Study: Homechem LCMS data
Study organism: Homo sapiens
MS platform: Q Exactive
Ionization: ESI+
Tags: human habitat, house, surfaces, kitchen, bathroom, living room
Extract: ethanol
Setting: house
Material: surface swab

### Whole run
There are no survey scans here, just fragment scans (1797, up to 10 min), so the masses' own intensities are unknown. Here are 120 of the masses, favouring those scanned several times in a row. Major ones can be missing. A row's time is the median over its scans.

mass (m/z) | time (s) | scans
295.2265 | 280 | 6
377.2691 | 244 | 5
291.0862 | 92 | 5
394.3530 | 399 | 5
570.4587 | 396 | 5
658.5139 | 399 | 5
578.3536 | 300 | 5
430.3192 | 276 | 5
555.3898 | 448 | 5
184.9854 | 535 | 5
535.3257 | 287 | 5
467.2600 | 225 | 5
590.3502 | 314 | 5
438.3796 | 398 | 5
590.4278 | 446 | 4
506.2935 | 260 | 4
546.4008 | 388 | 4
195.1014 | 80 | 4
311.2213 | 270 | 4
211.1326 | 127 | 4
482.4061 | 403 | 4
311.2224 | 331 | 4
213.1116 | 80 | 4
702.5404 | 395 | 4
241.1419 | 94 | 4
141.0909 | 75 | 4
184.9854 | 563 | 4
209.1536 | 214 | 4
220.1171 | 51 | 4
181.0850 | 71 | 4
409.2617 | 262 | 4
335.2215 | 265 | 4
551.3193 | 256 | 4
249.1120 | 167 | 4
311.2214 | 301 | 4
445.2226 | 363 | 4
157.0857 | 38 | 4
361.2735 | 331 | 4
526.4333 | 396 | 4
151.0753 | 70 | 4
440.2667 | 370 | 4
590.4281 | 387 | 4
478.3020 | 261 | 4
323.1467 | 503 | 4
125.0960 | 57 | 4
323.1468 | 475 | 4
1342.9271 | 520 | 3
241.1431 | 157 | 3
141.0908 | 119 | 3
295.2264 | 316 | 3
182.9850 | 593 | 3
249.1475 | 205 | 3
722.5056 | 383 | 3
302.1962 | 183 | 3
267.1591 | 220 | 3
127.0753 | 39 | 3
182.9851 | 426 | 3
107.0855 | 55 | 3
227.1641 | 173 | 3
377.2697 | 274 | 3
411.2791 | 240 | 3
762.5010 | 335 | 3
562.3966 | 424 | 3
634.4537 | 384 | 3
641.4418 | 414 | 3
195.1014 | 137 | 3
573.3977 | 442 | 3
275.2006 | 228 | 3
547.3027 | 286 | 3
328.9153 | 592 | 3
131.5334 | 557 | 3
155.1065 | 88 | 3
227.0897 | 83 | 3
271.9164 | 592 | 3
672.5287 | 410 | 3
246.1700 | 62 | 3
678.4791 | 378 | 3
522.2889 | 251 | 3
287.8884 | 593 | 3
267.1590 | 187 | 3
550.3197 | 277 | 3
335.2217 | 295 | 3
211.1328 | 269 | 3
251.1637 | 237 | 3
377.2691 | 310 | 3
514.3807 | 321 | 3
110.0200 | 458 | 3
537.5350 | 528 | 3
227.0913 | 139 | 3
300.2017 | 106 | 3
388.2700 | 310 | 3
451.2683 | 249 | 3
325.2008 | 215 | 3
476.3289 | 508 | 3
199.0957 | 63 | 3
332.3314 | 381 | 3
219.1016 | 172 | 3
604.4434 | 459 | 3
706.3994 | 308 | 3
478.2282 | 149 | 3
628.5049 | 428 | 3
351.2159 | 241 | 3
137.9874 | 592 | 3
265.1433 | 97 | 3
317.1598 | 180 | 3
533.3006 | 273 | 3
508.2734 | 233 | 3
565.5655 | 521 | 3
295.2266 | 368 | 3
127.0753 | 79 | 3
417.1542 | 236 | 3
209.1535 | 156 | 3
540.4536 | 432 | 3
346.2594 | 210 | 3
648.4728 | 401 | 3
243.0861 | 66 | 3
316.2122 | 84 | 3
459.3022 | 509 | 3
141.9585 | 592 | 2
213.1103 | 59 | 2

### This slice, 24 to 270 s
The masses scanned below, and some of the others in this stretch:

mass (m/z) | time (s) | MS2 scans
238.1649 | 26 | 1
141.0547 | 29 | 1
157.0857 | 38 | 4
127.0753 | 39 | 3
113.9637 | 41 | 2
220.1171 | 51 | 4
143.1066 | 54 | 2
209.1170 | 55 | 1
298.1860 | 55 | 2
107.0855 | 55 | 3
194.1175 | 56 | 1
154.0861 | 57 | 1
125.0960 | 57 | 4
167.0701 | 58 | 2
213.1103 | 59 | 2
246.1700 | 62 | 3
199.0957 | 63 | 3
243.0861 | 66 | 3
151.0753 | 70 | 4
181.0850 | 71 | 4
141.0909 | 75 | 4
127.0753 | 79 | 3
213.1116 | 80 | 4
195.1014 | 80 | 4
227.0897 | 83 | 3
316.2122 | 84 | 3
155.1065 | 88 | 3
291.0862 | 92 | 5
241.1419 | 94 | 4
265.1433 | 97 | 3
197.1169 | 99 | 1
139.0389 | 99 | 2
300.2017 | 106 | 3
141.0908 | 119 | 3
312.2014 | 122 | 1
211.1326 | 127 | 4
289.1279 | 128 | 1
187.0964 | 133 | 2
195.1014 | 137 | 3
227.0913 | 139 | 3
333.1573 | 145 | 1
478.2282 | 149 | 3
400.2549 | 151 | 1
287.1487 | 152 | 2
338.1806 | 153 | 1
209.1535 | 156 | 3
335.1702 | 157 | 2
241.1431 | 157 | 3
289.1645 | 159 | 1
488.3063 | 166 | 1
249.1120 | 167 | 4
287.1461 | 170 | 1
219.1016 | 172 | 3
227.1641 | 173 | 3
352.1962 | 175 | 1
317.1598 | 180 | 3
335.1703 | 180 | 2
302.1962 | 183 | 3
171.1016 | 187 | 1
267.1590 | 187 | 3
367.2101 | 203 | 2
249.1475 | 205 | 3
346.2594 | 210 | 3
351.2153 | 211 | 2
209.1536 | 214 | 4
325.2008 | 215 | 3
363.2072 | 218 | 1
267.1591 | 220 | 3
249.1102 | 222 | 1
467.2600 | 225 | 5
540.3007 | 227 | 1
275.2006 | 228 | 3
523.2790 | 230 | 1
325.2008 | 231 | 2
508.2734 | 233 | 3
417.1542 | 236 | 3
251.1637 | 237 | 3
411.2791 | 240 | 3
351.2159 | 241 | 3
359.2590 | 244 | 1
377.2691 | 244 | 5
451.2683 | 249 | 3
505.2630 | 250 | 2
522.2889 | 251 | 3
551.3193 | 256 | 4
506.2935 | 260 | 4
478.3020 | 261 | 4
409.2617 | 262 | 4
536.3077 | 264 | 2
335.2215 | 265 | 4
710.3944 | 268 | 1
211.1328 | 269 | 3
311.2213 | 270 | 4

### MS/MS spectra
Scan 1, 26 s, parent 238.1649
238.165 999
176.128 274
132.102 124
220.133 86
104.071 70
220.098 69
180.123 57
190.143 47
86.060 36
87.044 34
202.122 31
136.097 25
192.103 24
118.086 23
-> Composition C10H24NO5+; not identified further. (p = 0.96).
Fragment ions:
- 86.060: C4H8NO+
- 87.044: C4H7O2+
- 104.071: C4H10NO2+
- 118.086: C5H12NO2+
- 132.102: C6H14NO2+
- 136.097: C5H14NO3+
- 176.128: C8H18NO3+
- 180.123: C7H18NO4+
- 190.143: C9H20NO3+
- 238.165: precursor

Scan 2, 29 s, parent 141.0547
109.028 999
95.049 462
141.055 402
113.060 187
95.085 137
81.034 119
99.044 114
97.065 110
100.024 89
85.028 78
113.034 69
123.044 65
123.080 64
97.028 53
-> Composition C7H9O3+; not identified further. (p = 1.00).
Fragment ions:
- 81.034: C5H5O+
- 85.028: C4H5O2+
- 95.049: C6H7O+
- 97.028: C5H5O2+
- 97.065: C6H9O+
- 99.044: C5H7O2+
- 109.028: C6H5O2+
- 113.060: C6H9O2+
- 123.044: C7H7O2+
- 141.055: precursor

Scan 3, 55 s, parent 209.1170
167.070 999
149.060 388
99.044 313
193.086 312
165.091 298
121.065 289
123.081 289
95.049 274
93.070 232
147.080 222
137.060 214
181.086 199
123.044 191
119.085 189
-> Composition C12H17O3+; not identified further. (p = 0.99).
Fragment ions:
- 93.070: C7H9+
- 95.049: C6H7O+
- 99.044: C5H7O2+
- 119.085: C9H11+
- 121.065: C8H9O+
- 123.044: C7H7O2+
- 137.060: C8H9O2+
- 147.080: C10H11O+
- 149.060: C9H9O2+
- 165.091: C10H13O2+
- 167.070: C9H11O3+
- 181.086: C10H13O3+
- 193.086: C11H13O3+

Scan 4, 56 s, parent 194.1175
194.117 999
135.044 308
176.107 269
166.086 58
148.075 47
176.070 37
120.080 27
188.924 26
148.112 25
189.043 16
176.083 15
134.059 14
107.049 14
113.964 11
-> Likely formula C11H15NO2 ([M+H]+, ion C11H16NO2+). (p = 0.84).
Fragment ions:
- 107.049: C7H7O+
- 120.080: C8H10N+
- 134.059: C8H8NO+
- 135.044: C8H7O2+
- 148.075: C9H10NO+
- 148.112: C10H14N+
- 166.086: C9H12NO2+
- 176.107: C11H14NO+
- 194.117: precursor
Chance of each structure for C11H15NO2 [M+H]+:
- 2-phenyl-2-(propylamino)acetic acid, CCCNC(C(=O)O)c1ccccc1 0.13
- 2-phenyl-2-(trimethylazaniumyl)acetate, C[N+](C)(C)C(C(=O)[O-])c1ccccc1 0.07
- other 0.80

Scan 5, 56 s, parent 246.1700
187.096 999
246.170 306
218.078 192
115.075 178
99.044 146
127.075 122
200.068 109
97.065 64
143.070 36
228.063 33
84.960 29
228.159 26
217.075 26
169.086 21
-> Best ion formula, uncertain: C12H24NO4+. (p = 0.90).
Fragment ions:
- 97.065: C6H9O+
- 99.044: C5H7O2+
- 115.075: C6H11O2+
- 127.075: C7H11O2+
- 187.096: C9H15O4+
- 246.170: precursor

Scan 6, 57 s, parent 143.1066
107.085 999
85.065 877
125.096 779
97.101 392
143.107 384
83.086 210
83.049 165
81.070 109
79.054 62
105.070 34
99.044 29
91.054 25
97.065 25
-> Likely formula C8H14O2 ([M+H]+, ion C8H15O2+). (p = 0.80).
Fragment ions:
- 79.054: C6H7+
- 81.070: C6H9+
- 83.049: C5H7O+
- 83.086: C6H11+
- 85.065: C5H9O+
- 97.101: C7H13+
- 107.085: C8H11+
- 143.107: precursor

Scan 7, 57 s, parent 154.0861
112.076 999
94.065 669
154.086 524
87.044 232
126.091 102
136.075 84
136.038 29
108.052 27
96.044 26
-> Composition C8H12NO2+; not identified further. (p = 1.00).
Fragment ions:
- 87.044: C4H7O2+
- 94.065: C6H8N+
- 112.076: C6H10NO+
- 126.091: C7H12NO+
- 136.075: C8H10NO+
- 154.086: precursor

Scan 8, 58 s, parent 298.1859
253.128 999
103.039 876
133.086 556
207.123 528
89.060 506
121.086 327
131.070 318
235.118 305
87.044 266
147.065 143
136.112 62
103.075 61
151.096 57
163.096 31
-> Likely formula C12H24O7 ([M+NH4]+, ion C12H28NO7+). (p = 0.97).
Fragment ions:
- 87.044: C4H7O2+
- 89.060: C4H9O2+
- 103.039: C4H7O3+
- 103.075: C5H11O2+
- 131.070: C6H11O3+
- 133.086: C6H13O3+
- 147.065: C6H11O4+
- 151.096: C6H15O4+
- 207.123: C9H19O5+
- 235.118: C10H19O6+
- 253.128: C10H21O7+
Chance of each structure for C12H24O7 [M+NH4]+:
- CCOC(=O)COCCOCCOCCOCCO 0.48
- other 0.52

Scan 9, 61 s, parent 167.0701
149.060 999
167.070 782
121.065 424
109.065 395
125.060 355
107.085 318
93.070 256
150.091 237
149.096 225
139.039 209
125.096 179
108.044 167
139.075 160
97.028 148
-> Composition C9H11O3+; not identified further. (p = 1.00).
Fragment ions:
- 93.070: C7H9+
- 97.028: C5H5O2+
- 109.065: C7H9O+
- 121.065: C8H9O+
- 125.060: C7H9O2+
- 139.039: C7H7O3+
- 139.075: C8H11O2+
- 149.060: C9H9O2+
- 167.070: precursor

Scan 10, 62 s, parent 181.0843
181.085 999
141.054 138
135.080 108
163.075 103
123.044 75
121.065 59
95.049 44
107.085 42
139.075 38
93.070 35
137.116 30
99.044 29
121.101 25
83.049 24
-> Composition C10H13O3+; not identified further. (p = 0.91).
Fragment ions:
- 83.049: C5H7O+
- 93.070: C7H9+
- 95.049: C6H7O+
- 99.044: C5H7O2+
- 107.085: C8H11+
- 121.065: C8H9O+
- 123.044: C7H7O2+
- 139.075: C8H11O2+
- 141.054: C7H9O3+
- 163.075: C10H11O2+
- 181.085: precursor

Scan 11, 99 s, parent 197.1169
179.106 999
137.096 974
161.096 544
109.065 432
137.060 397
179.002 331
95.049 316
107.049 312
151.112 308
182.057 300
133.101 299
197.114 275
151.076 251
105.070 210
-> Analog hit: 3-hydroxy-4-decenoic acid | CCCCCC=CC(O)CC(=O)O | [M+H-H2O]+ | delta +27.9949 | +CO. 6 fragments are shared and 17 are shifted. Ion formula C11H17O3+. The scaffold is a hypothesis.
Fragment ions:
- 95.049: C6H7O+
- 105.070: C8H9+
- 107.049: C7H7O+
- 109.065: C7H9O+
- 133.101: C10H13+
- 137.060: C8H9O2+
- 137.096: C9H13O+
- 151.076: C9H11O2+
- 151.112: C10H15O+
- 161.096: C11H13O+
- 179.106: C11H15O2+

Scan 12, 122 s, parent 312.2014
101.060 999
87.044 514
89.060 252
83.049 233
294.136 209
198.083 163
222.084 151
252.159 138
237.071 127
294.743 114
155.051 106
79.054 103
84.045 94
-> Likely formula C13H26O7 ([M+NH4]+, ion C13H30NO7+). This scan alone may not settle the call. (p = 0.92).
Fragment ions:
- 79.054: C6H7+
- 83.049: C5H7O+
- 87.044: C4H7O2+
- 89.060: C4H9O2+
- 101.060: C5H9O2+
Chance of each structure for C13H26O7 [M+NH4]+:
- CC(=O)COCCOCCOCCOCCOCCO 0.21
- other 0.79

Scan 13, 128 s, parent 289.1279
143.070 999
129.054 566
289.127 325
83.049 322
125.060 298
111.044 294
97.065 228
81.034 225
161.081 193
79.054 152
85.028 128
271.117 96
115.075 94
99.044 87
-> Composition C13H21O7+; not identified further. (p = 0.99).
Fragment ions:
- 79.054: C6H7+
- 81.034: C5H5O+
- 83.049: C5H7O+
- 85.028: C4H5O2+
- 97.065: C6H9O+
- 99.044: C5H7O2+
- 111.044: C6H7O2+
- 115.075: C6H11O2+
- 125.060: C7H9O2+
- 129.054: C6H9O3+
- 143.070: C7H11O3+
- 161.081: C7H13O4+
- 271.117: C13H19O6+
- 289.127: precursor

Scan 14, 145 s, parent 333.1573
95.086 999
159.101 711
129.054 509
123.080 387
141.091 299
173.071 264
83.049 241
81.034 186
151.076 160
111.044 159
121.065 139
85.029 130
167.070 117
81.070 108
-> Best ion formula, uncertain: C16H21N4O4+. (p = 0.54).
Fragment ions:
- 81.034: C5H5O+
- 81.070: C6H9+
- 83.049: C5H7O+
- 85.029: C4H5O2+
- 95.086: C7H11+
- 111.044: C6H7O2+
- 121.065: C8H9O+
- 129.054: C6H9O3+
- 141.091: C8H13O2+
- 151.076: C9H11O2+
- 159.101: C8H15O3+
- 167.070: C9H11O3+
- 173.071: C10H9N2O+

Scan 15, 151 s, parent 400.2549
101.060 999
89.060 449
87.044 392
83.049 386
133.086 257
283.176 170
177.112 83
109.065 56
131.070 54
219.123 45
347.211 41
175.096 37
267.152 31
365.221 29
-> Likely formula C17H34O9 ([M+NH4]+, ion C17H38NO9+). (p = 0.96).
Fragment ions:
- 83.049: C5H7O+
- 87.044: C4H7O2+
- 89.060: C4H9O2+
- 101.060: C5H9O2+
- 109.065: C7H9O+
- 131.070: C6H11O3+
- 133.086: C6H13O3+
- 177.112: C8H17O4+
- 219.123: C10H19O5+
- 283.176: C15H25NO4+•

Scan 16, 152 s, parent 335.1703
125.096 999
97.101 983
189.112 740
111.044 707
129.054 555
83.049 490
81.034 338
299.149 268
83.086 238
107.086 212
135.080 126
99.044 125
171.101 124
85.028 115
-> Likely formula C15H26O8 ([M+H]+, ion C15H27O8+). (p = 0.86).
Fragment ions:
- 81.034: C5H5O+
- 83.049: C5H7O+
- 83.086: C6H11+
- 85.028: C4H5O2+
- 97.101: C7H13+
- 99.044: C5H7O2+
- 107.086: C8H11+
- 111.044: C6H7O2+
- 129.054: C6H9O3+
- 171.101: C9H15O3+
- 189.112: C9H17O4+
- 299.149: C15H23O6+

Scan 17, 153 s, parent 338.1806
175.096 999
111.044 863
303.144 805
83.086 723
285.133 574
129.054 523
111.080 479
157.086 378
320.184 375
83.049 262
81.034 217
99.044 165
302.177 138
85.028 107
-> Likely formula C14H24O8 ([M+NH4]+, ion C14H28NO8+). (p = 1.00).
Fragment ions:
- 81.034: C5H5O+
- 83.049: C5H7O+
- 83.086: C6H11+
- 85.028: C4H5O2+
- 99.044: C5H7O2+
- 111.044: C6H7O2+
- 111.080: C7H11O+
- 129.054: C6H9O3+
- 157.086: C8H13O3+
- 175.096: C8H15O4+
- 285.133: C14H21O6+
- 303.144: C14H23O7+

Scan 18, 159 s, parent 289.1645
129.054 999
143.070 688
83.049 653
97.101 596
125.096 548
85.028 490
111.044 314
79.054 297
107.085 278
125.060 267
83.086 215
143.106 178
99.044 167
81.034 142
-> Composition C14H25O6+; not identified further. (p = 1.00).
Fragment ions:
- 79.054: C6H7+
- 81.034: C5H5O+
- 83.049: C5H7O+
- 83.086: C6H11+
- 85.028: C4H5O2+
- 97.101: C7H13+
- 99.044: C5H7O2+
- 107.085: C8H11+
- 111.044: C6H7O2+
- 125.060: C7H9O2+
- 129.054: C6H9O3+
- 143.070: C7H11O3+
- 143.106: C8H15O2+

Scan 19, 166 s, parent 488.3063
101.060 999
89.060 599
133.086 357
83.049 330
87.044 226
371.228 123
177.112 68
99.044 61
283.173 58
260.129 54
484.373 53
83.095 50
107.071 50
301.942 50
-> Likely formula C21H42O11 ([M+NH4]+, ion C21H46NO11+). (p = 0.97).
Fragment ions:
- 83.049: C5H7O+
- 87.044: C4H7O2+
- 89.060: C4H9O2+
- 99.044: C5H7O2+
- 101.060: C5H9O2+
- 107.071: C4H11O3+
- 133.086: C6H13O3+
- 177.112: C8H17O4+
- 260.129: C15H18NO3+
- 371.228: C16H35O9+

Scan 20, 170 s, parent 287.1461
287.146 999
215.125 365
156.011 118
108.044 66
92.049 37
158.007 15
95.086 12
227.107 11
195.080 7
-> Likely formula C12H24O6 ([M+Na]+, ion C12H24NaO6+). (p = 0.90).
Fragment ions:
- 215.125: C9H20NaO4+
- 287.146: precursor
Chance of each structure for C12H24O6 [M+Na]+:
- 3-[2-[2-(2-propoxyethoxy)ethoxy]ethoxy]propanoic acid, CCCOCCOCCOCCOCCC(=O)O 0.49
- CC(C)OCCOCCOCCOCCC(=O)O 0.03
- CC(O)COC(C)COC(C)COC(C)C(=O)O (in silico) 0.03
- other 0.45

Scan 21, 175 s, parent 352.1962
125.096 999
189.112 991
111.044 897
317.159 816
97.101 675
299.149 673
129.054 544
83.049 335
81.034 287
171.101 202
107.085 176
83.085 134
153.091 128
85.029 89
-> Likely formula C15H26O8 ([M+NH4]+, ion C15H30NO8+). (p = 1.00).
Fragment ions:
- 81.034: C5H5O+
- 83.049: C5H7O+
- 83.085: C6H11+
- 85.029: C4H5O2+
- 97.101: C7H13+
- 107.085: C8H11+
- 111.044: C6H7O2+
- 129.054: C6H9O3+
- 153.091: C9H13O2+
- 171.101: C9H15O3+
- 189.112: C9H17O4+
- 299.149: C15H23O6+
- 317.159: C15H25O7+

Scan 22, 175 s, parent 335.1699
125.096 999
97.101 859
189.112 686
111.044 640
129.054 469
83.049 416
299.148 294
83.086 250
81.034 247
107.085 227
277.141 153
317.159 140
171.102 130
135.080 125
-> Likely formula C15H26O8 ([M+H]+, ion C15H27O8+). (p = 0.86).
Fragment ions:
- 81.034: C5H5O+
- 83.049: C5H7O+
- 83.086: C6H11+
- 97.101: C7H13+
- 107.085: C8H11+
- 111.044: C6H7O2+
- 129.054: C6H9O3+
- 171.102: C9H15O3+
- 189.112: C9H17O4+
- 299.148: C15H23O6+
- 317.159: C15H25O7+

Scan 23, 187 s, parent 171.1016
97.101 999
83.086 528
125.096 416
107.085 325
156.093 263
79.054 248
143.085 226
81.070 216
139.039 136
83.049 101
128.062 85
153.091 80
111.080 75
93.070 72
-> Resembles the [M+H]+ spectrum of Terrein (CCCC1CC(=O)C(=O)C1=O, m/z 155.0703); the precursor differs by +CH4. 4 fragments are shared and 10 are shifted. Formula C9H14O3, [M+H]+. The formula is firmer than the structure.
Fragment ions:
- 79.054: C6H7+
- 81.070: C6H9+
- 83.049: C5H7O+
- 83.086: C6H11+
- 93.070: C7H9+
- 97.101: C7H13+
- 107.085: C8H11+
- 111.080: C7H11O+
- 153.091: C9H13O2+

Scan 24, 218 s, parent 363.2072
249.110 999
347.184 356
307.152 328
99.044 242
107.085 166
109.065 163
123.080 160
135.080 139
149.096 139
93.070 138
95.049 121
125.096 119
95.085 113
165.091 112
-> By mass alone: 149.096 C10H13O+, 109.065 C7H9O+, 107.085 C8H11+, 99.044 C5H7O2+, 95.085 C7H11+, 95.049 C6H7O+, 93.070 C7H9+. No formula scored well. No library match.

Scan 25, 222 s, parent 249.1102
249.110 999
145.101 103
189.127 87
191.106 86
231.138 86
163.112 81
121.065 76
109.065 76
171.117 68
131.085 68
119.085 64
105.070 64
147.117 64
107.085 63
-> Likely formula C12H18O4 ([M+Na]+, ion C12H18NaO4+). This ion alone may not settle the call. (p = 0.91).
Fragment ions:
- 105.070: C8H9+
- 107.085: C8H11+
- 109.065: C7H9O+
- 119.085: C9H11+
- 121.065: C8H9O+
- 131.085: C10H11+
- 145.101: C11H13+
- 147.117: C11H15+
- 163.112: C11H15O+
- 191.106: C12H15O2+
- 249.110: precursor

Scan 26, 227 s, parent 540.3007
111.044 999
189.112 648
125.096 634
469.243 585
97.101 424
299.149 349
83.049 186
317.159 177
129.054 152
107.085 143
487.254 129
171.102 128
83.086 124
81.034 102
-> Likely formula C24H42O12 ([M+NH4]+, ion C24H46NO12+). (p = 0.99).
Fragment ions:
- 81.034: C5H5O+
- 83.049: C5H7O+
- 83.086: C6H11+
- 97.101: C7H13+
- 107.085: C8H11+
- 111.044: C6H7O2+
- 129.054: C6H9O3+
- 171.102: C9H15O3+
- 189.112: C9H17O4+
- 317.159: C15H25O7+
- 469.243: C24H37O9+
- 487.254: C24H39O10+
Chance of each structure for C24H42O12 [M+NH4]+:
- O=C(O)CCCCCCCC(=O)OCC(O)C(O)C(O)C(O)COC(=O)CCCCCCCC(=O)O (in silico) 0.15
- other 0.85

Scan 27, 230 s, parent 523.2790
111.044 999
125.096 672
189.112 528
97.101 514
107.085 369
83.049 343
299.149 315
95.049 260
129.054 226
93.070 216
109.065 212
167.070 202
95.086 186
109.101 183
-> By mass alone: 111.044 C6H7O2+, 109.101 C8H13+, 109.065 C7H9O+, 107.085 C8H11+, 97.101 C7H13+, 95.086 C7H11+, 95.049 C6H7O+, 93.070 C7H9+, 83.049 C5H7O+. No formula scored well. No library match.

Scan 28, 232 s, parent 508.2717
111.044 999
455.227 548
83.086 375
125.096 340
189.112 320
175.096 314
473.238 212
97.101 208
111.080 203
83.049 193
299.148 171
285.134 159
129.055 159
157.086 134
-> Likely formula C23H38O11 ([M+NH4]+, ion C23H42NO11+). (p = 0.93).
Fragment ions:
- 83.049: C5H7O+
- 83.086: C6H11+
- 97.101: C7H13+
- 111.044: C6H7O2+
- 111.080: C7H11O+
- 129.055: C6H9O3+
- 157.086: C8H13O3+
- 175.096: C8H15O4+
- 189.112: C9H17O4+
- 285.134: C14H21O6+
- 299.148: C15H23O6+
- 455.227: C23H35O9+
- 473.238: C23H37O10+

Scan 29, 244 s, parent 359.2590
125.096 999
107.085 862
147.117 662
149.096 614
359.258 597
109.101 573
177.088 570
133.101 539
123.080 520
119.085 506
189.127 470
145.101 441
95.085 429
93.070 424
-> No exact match. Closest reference: Trestolone, CC1CC2=CC(=O)CCC2C2CCC3(C)C(O)CCC3C12 ([M+H]+ 289.2162), shifted by +70.0419 (+C4H6O). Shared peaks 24, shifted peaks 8. So [M+H]+ of C23H34O3. The formula is firmer than the structure.
Fragment ions:
- 93.070: C7H9+
- 95.085: C7H11+
- 107.085: C8H11+
- 109.101: C8H13+
- 119.085: C9H11+
- 133.101: C10H13+
- 145.101: C11H13+
- 147.117: C11H15+
- 149.096: C10H13O+
- 189.127: C13H17O+
- 359.258: precursor

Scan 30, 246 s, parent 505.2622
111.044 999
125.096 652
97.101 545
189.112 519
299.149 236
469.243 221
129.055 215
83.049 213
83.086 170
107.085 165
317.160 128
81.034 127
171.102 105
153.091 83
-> Likely formula C24H40O11 ([M+H]+, ion C24H41O11+). (p = 0.93).
Fragment ions:
- 81.034: C5H5O+
- 83.049: C5H7O+
- 83.086: C6H11+
- 97.101: C7H13+
- 107.085: C8H11+
- 111.044: C6H7O2+
- 129.055: C6H9O3+
- 153.091: C9H13O2+
- 171.102: C9H15O3+
- 189.112: C9H17O4+
- 299.149: C15H23O6+
- 317.160: C15H25O7+
- 469.243: C24H37O9+

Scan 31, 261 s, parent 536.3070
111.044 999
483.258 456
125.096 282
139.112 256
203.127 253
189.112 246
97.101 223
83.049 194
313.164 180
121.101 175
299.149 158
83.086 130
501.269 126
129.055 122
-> Likely formula C25H42O11 ([M+NH4]+, ion C25H46NO11+). (p = 0.91).
Fragment ions:
- 83.049: C5H7O+
- 83.086: C6H11+
- 97.101: C7H13+
- 111.044: C6H7O2+
- 129.055: C6H9O3+
- 139.112: C9H15O+
- 189.112: C9H17O4+
- 203.127: C10H19O4+
- 299.149: C15H23O6+
- 313.164: C16H25O6+
- 483.258: C25H39O9+
- 501.269: C25H41O10+

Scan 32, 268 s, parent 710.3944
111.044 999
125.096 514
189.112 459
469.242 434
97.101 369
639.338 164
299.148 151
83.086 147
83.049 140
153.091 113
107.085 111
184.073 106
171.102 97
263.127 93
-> By mass alone: 171.102 C9H15O3+, 111.044 C6H7O2+, 107.085 C8H11+, 97.101 C7H13+, 83.086 C6H11+, 83.049 C5H7O+. No formula scored well. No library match.

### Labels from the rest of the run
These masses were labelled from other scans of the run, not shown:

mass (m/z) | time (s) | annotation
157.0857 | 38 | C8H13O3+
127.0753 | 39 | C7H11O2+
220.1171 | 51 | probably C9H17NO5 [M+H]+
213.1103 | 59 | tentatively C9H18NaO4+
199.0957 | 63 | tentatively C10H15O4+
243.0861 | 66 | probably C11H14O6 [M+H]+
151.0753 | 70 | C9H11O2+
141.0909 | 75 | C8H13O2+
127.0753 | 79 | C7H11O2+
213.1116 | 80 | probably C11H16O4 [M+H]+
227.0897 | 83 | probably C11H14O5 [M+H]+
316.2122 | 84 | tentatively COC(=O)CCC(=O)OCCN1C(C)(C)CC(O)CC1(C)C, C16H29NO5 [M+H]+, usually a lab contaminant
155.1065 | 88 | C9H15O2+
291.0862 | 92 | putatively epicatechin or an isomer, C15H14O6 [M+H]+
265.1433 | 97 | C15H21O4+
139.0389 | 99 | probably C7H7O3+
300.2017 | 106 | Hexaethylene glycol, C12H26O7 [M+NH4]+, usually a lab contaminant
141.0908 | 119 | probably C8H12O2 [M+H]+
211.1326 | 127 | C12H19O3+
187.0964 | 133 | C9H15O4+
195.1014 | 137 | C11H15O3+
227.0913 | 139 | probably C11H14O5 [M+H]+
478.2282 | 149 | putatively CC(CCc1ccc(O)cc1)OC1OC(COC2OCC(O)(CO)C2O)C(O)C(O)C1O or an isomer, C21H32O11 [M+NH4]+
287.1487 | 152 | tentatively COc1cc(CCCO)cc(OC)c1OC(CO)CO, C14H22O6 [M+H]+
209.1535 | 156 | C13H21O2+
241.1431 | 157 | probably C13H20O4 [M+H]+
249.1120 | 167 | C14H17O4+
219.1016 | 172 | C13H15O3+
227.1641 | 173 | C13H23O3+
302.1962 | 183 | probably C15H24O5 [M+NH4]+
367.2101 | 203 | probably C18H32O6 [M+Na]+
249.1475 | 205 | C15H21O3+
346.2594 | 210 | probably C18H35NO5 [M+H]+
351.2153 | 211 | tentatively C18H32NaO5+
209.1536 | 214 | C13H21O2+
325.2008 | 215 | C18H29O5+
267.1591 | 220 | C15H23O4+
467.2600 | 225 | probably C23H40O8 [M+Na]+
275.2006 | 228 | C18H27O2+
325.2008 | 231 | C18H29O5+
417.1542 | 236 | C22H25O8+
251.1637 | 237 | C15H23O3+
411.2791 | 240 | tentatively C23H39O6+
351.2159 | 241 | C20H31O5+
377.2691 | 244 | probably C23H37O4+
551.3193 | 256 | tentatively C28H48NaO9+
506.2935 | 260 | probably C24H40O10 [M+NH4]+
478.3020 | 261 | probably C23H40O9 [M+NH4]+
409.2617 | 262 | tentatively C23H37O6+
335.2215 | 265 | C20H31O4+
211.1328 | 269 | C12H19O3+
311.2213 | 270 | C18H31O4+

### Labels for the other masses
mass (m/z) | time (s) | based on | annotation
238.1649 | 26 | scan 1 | C10H24NO5+
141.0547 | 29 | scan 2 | C7H9O3+
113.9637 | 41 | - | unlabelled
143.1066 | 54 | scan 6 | probably C8H14O2 [M+H]+
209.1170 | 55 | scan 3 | C12H17O3+
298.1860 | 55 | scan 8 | probably C12H24O7 [M+NH4]+
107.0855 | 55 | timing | probably [M+H-2H2O]+ of the molecule that gives 143.1066 (C8H14O2)
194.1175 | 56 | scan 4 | probably C11H15NO2 [M+H]+
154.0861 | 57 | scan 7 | C8H12NO2+
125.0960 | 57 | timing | probably [M+H-H2O]+ of the molecule that gives 143.1066 (C8H14O2)
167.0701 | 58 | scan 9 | C9H11O3+
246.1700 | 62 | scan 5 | tentatively C12H24NO4+
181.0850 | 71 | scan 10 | C10H13O3+
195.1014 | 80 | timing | probably [M+H-H2O]+ of the molecule that gives 213.1116 (C11H16O4)
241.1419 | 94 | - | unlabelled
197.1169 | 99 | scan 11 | C11H17O3+
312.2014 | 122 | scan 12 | probably C13H26O7 [M+NH4]+
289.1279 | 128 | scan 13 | C13H21O7+
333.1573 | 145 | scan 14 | tentatively C16H21N4O4+
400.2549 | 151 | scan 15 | probably C17H34O9 [M+NH4]+
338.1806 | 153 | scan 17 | probably C14H24O8 [M+NH4]+
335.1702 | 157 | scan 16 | probably C15H26O8 [M+H]+
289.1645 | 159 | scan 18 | C14H25O6+
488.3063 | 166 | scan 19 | probably C21H42O11 [M+NH4]+
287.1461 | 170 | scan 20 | probably C12H24O6 [M+Na]+
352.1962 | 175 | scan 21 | probably C15H26O8 [M+NH4]+
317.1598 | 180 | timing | probably [M+H-H2O]+ of the molecule that gives 335.1703 (C15H26O8)
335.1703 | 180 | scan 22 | probably C15H26O8 [M+H]+
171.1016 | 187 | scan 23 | probably C9H14O3 [M+H]+
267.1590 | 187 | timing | probably [M+H-H2O]+ of the molecule that gives 302.1962 (C15H24O5)
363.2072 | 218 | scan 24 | unlabelled
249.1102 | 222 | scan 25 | probably C12H18O4 [M+Na]+
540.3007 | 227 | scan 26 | probably C24H42O12 [M+NH4]+
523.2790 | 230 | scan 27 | unlabelled
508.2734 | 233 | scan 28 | probably C23H38O11 [M+NH4]+
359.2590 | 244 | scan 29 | probably C23H34O3 [M+H]+
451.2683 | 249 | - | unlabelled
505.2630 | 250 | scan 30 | probably C24H40O11 [M+H]+
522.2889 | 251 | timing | probably [M+NH4]+ of the molecule that gives 505.2630 (C24H40O11)
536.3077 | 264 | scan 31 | probably C25H42O11 [M+NH4]+
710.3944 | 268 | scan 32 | unlabelled

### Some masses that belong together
- At 54 s, 3 masses probably come from one molecule, C8H14O2: 143.1066 [M+H]+, 125.0960 [M+H-H2O]+ and 107.0855 [M+H-2H2O]+.
- At 80 s, 2 masses probably come from one molecule, C11H16O4: 213.1116 [M+H]+ and 195.1014 [M+H-H2O]+.
- At 180 s, 2 masses probably come from one molecule, C15H26O8: 335.1703 [M+H]+ and 317.1598 [M+H-H2O]+.
- At 183 s, 2 masses probably come from one molecule, C15H24O5: 302.1962 [M+NH4]+ and 267.1590 [M+H-H2O]+.
- At 250 s, 2 masses probably come from one molecule, C24H40O11: 505.2630 [M+H]+ and 522.2889 [M+NH4]+.